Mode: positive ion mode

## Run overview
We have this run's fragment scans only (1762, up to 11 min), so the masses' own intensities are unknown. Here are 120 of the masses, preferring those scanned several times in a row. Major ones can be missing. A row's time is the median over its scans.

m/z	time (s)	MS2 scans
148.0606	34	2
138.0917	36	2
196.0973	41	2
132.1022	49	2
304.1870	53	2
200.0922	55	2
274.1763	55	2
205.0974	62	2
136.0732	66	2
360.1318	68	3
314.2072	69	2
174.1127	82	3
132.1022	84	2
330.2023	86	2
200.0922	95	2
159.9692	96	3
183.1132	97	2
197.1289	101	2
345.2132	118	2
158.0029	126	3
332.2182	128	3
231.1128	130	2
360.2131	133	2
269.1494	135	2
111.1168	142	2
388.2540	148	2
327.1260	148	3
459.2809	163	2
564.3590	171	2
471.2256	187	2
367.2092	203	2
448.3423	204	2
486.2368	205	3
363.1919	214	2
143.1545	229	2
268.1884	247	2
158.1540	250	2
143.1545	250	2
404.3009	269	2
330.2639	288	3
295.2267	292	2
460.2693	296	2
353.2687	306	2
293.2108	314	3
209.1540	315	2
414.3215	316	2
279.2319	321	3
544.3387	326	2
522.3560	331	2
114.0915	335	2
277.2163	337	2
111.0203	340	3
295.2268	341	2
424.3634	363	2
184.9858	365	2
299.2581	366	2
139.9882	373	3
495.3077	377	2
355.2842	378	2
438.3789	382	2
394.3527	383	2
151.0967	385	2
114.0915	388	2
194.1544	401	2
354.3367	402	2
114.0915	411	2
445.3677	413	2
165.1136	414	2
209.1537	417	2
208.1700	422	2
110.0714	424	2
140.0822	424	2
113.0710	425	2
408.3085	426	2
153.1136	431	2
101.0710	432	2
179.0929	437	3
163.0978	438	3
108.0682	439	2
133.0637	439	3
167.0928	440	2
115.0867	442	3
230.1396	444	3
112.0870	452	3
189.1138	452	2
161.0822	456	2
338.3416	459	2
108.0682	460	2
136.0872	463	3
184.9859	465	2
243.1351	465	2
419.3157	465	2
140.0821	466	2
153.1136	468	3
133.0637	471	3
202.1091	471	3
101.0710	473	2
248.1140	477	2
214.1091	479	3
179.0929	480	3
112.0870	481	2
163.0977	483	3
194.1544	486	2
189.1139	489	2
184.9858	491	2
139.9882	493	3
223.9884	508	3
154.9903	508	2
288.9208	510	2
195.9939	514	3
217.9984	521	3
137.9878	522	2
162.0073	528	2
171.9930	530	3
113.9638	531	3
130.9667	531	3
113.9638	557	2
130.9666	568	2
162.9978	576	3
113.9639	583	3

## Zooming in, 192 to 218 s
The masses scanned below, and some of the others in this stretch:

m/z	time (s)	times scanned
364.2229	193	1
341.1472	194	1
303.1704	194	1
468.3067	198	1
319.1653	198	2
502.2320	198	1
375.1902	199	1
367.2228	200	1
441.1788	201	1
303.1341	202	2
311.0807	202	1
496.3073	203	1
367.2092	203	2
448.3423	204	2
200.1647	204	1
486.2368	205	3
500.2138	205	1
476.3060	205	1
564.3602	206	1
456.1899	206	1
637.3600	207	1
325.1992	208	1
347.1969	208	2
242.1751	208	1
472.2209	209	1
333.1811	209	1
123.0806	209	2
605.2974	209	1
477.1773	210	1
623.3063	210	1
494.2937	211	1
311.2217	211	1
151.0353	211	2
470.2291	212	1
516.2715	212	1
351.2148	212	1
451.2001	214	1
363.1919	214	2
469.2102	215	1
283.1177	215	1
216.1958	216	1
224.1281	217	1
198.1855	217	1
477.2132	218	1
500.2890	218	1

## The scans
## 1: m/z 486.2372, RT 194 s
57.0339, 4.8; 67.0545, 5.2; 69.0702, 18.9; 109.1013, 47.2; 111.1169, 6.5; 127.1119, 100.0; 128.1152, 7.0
By mass alone: 127.1119 C8H15O+, 111.1169 C8H15+, 109.1013 C8H13+, 69.0702 C5H9+, 67.0545 C5H7+. No confident formula. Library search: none.

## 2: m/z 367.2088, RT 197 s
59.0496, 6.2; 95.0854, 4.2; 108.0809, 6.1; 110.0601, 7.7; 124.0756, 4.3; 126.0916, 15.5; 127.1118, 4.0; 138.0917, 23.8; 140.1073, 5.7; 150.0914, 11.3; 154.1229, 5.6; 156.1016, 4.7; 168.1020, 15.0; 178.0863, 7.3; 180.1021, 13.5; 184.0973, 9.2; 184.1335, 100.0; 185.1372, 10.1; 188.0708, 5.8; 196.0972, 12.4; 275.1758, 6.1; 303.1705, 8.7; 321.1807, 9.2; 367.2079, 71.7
The ion is C18H32NaO6+. This ion alone may not settle the call. Some main peaks are unassigned, so the spectrum may be mixed.

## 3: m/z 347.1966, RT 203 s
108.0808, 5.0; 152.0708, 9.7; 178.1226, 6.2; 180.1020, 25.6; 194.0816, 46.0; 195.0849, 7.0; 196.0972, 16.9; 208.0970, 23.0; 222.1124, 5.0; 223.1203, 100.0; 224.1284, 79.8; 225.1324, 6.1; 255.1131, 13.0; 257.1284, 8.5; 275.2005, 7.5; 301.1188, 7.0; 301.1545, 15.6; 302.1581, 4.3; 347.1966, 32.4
Mass differences fit C2H6O to 301.1545. Formula candidates: C19H27N2O4+, score 0.60. Top candidate: [M+H]+ of C19H26N2O4. If C19H27N2O4+: assigned ions: 301.1545 C17H21N2O3+, 275.2005 C18H27O2+, 257.1284 C15H17N2O2+, 224.1284 C12H18NO3+, 222.1124 C12H16NO3+, 208.0970 C11H14NO3+, 196.0972 C10H14NO3+, 194.0816 C10H12NO3+, 180.1020 C10H14NO2+, 178.1226 C11H16NO+, 152.0708 C8H10NO2+, 108.0808 C7H10N+. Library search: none.

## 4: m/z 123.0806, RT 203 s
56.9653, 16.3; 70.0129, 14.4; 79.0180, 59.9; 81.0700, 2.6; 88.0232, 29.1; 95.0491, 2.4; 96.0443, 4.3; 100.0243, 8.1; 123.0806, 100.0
Likely formula C8H10O ([M+H]+, ion C8H11O+).

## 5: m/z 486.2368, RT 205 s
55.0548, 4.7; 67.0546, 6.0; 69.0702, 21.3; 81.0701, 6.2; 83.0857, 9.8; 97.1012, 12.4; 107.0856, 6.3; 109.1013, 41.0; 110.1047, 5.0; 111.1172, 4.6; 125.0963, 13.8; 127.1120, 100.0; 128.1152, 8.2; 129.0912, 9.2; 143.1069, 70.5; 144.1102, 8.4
By mass alone: 143.1069 C8H15O2+, 129.0912 C7H13O2+, 127.1120 C8H15O+, 125.0963 C8H13O+, 109.1013 C8H13+, 107.0856 C8H11+, 97.1012 C7H13+, 83.0857 C6H11+, 81.0701 C6H9+, 69.0702 C5H9+, 67.0546 C5H7+. Formula candidates: C20H40NO10S+, score 0.27. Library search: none.

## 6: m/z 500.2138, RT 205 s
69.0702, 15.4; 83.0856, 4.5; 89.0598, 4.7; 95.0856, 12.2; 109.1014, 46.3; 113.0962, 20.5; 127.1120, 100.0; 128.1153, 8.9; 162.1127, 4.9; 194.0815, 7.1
By mass alone: 127.1120 C8H15O+, 113.0962 C7H13O+, 109.1014 C8H13+, 95.0856 C7H11+, 69.0702 C5H9+. Formula candidates: C23H34NO11+, score 0.23. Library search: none.

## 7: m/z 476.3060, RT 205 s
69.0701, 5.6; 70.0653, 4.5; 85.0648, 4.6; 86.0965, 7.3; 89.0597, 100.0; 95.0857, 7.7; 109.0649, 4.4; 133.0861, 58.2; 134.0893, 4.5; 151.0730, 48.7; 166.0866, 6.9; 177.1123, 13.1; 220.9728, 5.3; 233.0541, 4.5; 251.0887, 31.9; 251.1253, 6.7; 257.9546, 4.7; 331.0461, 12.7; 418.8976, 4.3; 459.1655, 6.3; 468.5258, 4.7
[M+NH4]+ of C20H42O11, probably decaethylene glycol, OCCOCCOCCOCCOCCOCCOCCOCCOCCOCCO. (p = 0.79).
Annotated peaks:
69.0701: C5H9+
85.0648: C5H9O+
89.0597: C4H9O2+ (*CCOCCO)
95.0857: C7H11+
109.0649: C7H9O+
133.0861: C6H13O3+ (*CCOCCOCCO)
166.0866: C9H12NO2+
177.1123: C8H17O4+ (*CCOCCOCCOCCO)
Chance of each structure for C20H42O11 [M+NH4]+:
decaethylene glycol, OCCOCCOCCOCCOCCOCCOCCOCCOCCOCCO: 0.79
other: 0.21

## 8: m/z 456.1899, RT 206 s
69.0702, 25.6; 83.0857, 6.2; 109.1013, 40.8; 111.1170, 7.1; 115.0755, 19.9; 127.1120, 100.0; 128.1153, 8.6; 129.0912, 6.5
By mass alone: 129.0912 C7H13O2+, 127.1120 C8H15O+, 115.0755 C6H11O2+, 111.1170 C8H15+, 109.1013 C8H13+, 83.0857 C6H11+, 69.0702 C5H9+. Formula candidates: C18H34NO10S+, score 0.32. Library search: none.

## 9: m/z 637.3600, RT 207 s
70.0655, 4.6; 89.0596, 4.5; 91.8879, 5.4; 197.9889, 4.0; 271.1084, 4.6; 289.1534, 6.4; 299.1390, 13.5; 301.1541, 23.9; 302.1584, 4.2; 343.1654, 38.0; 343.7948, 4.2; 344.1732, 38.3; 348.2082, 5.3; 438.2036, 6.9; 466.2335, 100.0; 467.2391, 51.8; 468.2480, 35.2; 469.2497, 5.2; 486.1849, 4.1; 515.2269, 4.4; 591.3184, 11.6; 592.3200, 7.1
Ion formula probably C35H49N4O7+. (p = 0.69).
Annotated peaks:
70.0655: C4H8N+
271.1084: C15H15N2O3+
299.1390: C17H19N2O3+
301.1541: C17H21N2O3+
343.1654: C19H23N2O4+
344.1732: C19H24N2O4+•
348.2082: C22H26N3O+
438.2036: C24H28N3O5+
466.2335: C26H32N3O5+
591.3184: C33H43N4O6+ loss of C2H6O

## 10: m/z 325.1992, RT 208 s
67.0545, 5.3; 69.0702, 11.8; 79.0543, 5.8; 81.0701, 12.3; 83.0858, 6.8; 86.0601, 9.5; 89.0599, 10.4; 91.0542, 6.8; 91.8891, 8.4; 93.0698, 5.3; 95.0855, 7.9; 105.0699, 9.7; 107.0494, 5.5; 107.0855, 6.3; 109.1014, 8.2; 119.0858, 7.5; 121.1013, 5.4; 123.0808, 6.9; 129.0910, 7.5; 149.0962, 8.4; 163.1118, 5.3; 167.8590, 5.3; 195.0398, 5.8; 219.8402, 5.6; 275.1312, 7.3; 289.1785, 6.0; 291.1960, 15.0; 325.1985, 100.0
Mass differences fit 2 H2O to 289.1785. By mass alone: 163.1118 C11H15O+, 149.0962 C10H13O+, 129.0910 C7H13O2+, 123.0808 C8H11O+, 121.1013 C9H13+, 119.0858 C9H11+, 109.1014 C8H13+, 107.0855 C8H11+, 107.0494 C7H7O+, 105.0699 C8H9+, 95.0855 C7H11+, 93.0698 C7H9+, 91.0542 C7H7+, 89.0599 C4H9O2+, 86.0601 C4H8NO+, 83.0858 C6H11+, 81.0701 C6H9+, 79.0543 C6H7+, 69.0702 C5H9+, 67.0545 C5H7+. No confident formula. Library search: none.

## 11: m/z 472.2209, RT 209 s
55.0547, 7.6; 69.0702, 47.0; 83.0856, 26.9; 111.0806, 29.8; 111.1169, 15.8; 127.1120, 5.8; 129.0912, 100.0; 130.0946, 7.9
By mass alone: 129.0912 C7H13O2+, 127.1120 C8H15O+, 111.1169 C8H15+, 111.0806 C7H11O+, 83.0856 C6H11+, 69.0702 C5H9+, 55.0547 C4H7+. Formula candidates: C19H38NO10S+, score 0.22. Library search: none.

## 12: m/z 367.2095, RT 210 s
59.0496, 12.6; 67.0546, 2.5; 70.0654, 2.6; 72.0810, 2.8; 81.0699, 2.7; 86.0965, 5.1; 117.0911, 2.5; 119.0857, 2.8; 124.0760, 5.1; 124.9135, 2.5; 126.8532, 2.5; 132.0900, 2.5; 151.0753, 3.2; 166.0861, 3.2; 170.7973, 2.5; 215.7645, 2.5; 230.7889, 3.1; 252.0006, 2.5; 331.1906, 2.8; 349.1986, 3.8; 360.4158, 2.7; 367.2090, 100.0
Mass differences fit H2O to 349.1986. By mass alone: 124.0760 C7H10NO+, 119.0857 C9H11+, 117.0911 C6H13O2+, 86.0965 C5H12N+, 81.0699 C6H9+, 72.0810 C4H10N+, 70.0654 C4H8N+, 67.0546 C5H7+, 59.0496 C3H7O+. No confident formula. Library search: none.

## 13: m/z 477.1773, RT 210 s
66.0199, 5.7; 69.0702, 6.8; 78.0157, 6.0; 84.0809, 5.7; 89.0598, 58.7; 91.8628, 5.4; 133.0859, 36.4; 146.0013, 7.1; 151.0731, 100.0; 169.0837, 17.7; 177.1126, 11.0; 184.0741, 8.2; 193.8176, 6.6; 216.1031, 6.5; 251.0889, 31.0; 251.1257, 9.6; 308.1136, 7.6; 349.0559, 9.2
By mass alone: 133.0859 C6H13O3+, 89.0598 C4H9O2+, 84.0809 C5H10N+, 69.0702 C5H9+. No confident formula. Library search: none.

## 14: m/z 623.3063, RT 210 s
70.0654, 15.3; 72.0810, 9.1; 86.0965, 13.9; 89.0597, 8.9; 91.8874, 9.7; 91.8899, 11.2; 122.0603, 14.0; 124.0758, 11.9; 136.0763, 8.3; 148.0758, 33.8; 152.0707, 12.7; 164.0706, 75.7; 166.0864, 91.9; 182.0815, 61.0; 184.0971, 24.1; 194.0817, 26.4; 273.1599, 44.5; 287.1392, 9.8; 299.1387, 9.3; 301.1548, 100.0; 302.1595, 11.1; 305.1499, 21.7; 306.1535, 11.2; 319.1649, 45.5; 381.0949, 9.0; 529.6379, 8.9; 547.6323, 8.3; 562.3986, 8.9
Ion formula probably C33H43N4O8+. This ion alone may not settle the call. (p = 0.53).
Annotated peaks:
70.0654: C4H8N+
72.0810: C4H10N+
86.0965: C5H12N+
122.0603: C7H8NO+
124.0758: C7H10NO+
136.0763: C8H10NO+
148.0758: C9H10NO+
152.0707: C8H10NO2+
164.0706: C9H10NO2+
166.0864: C9H12NO2+
182.0815: C9H12NO3+
184.0971: C9H14NO3+
194.0817: C10H12NO3+
273.1599: C16H21N2O2+
287.1392: C16H19N2O3+
299.1387: C17H19N2O3+
301.1548: C17H21N2O3+
305.1499: C16H21N2O4+
319.1649: C17H23N2O4+

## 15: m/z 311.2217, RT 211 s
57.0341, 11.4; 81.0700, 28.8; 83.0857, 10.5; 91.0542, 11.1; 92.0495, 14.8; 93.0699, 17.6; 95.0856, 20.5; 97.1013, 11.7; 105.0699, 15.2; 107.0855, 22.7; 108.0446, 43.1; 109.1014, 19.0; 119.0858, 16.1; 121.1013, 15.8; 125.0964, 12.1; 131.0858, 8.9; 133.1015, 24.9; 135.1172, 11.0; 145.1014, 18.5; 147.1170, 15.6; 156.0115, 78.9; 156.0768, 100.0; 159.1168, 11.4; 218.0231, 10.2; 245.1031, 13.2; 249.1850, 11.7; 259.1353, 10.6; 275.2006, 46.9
The ion is C18H31O4+. (p = 0.98).
Annotated peaks:
57.0341: C3H5O+
81.0700: C6H9+
83.0857: C6H11+
91.0542: C7H7+
93.0699: C7H9+
95.0856: C7H11+
97.1013: C7H13+
105.0699: C8H9+
107.0855: C8H11+
109.1014: C8H13+
119.0858: C9H11+
121.1013: C9H13+
125.0964: C8H13O+
131.0858: C10H11+
133.1015: C10H13+
135.1172: C10H15+
145.1014: C11H13+
147.1170: C11H15+
159.1168: C12H15+
249.1850: C16H25O2+ loss of C2H6O2
275.2006: C18H27O2+ loss of 2 H2O

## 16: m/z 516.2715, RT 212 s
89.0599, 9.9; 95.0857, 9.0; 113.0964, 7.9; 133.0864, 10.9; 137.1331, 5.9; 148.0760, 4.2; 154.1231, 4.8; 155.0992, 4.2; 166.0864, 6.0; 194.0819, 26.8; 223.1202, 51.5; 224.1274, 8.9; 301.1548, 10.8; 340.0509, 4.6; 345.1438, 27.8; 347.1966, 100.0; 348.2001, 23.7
By mass alone: 166.0864 C9H12NO2+, 137.1331 C10H17+, 133.0864 C6H13O3+, 113.0964 C7H13O+, 95.0857 C7H11+, 89.0599 C4H9O2+. No confident formula. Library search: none.

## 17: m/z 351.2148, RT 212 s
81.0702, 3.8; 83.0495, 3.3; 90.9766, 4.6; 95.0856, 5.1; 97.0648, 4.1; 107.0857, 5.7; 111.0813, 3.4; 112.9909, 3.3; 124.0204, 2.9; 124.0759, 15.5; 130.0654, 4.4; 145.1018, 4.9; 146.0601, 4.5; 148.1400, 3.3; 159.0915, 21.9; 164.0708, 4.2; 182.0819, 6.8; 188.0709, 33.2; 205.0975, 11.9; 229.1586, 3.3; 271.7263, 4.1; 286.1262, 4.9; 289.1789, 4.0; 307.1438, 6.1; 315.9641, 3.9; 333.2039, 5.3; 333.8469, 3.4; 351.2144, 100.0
Ion formula probably C18H32NaO5+. This ion alone may not settle the call.

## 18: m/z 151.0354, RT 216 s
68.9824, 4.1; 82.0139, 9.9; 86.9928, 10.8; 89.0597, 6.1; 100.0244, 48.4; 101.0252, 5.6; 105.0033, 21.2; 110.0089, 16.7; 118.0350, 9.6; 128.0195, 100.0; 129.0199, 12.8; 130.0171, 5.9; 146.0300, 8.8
Probably not a sample metabolite as such: magnesium adduct ion, MgC5H7N2O2+. (p = 0.79)

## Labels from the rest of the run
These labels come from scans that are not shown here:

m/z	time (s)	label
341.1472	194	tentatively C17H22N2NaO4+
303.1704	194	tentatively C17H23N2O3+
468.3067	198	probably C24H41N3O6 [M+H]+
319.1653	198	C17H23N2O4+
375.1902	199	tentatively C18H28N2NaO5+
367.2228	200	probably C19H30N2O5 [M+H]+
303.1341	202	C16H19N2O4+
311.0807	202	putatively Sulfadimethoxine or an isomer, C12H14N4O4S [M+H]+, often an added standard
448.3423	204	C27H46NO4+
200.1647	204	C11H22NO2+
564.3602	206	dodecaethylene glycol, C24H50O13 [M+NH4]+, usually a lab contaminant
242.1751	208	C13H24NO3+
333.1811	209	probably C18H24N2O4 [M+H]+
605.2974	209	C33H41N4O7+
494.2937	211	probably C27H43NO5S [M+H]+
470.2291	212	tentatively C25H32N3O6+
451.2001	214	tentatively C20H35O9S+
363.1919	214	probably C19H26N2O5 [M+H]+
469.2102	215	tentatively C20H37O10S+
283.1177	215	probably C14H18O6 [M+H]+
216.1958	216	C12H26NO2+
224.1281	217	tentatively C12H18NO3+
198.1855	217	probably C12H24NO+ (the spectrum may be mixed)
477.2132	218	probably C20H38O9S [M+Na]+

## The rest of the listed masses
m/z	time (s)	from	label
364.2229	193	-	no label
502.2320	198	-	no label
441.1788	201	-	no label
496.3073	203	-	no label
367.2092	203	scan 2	probably C18H32NaO6+ (the spectrum may be mixed)
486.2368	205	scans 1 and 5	no label
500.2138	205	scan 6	no label
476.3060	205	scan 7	likely decaethylene glycol, C20H42O11 [M+NH4]+, usually a lab contaminant
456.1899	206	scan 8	no label
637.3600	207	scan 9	tentatively C35H49N4O7+
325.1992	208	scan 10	no label
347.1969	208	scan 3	no label
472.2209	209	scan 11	no label
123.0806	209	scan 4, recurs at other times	probably C8H10O [M+H]+ (perhaps background, or a peak's tail)
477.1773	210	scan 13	no label
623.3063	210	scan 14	tentatively C33H43N4O8+
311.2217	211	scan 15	C18H31O4+
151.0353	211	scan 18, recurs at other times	probably a magnesium adduct ion (perhaps background, or a peak's tail)
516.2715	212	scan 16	no label
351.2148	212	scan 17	tentatively C18H32NaO5+
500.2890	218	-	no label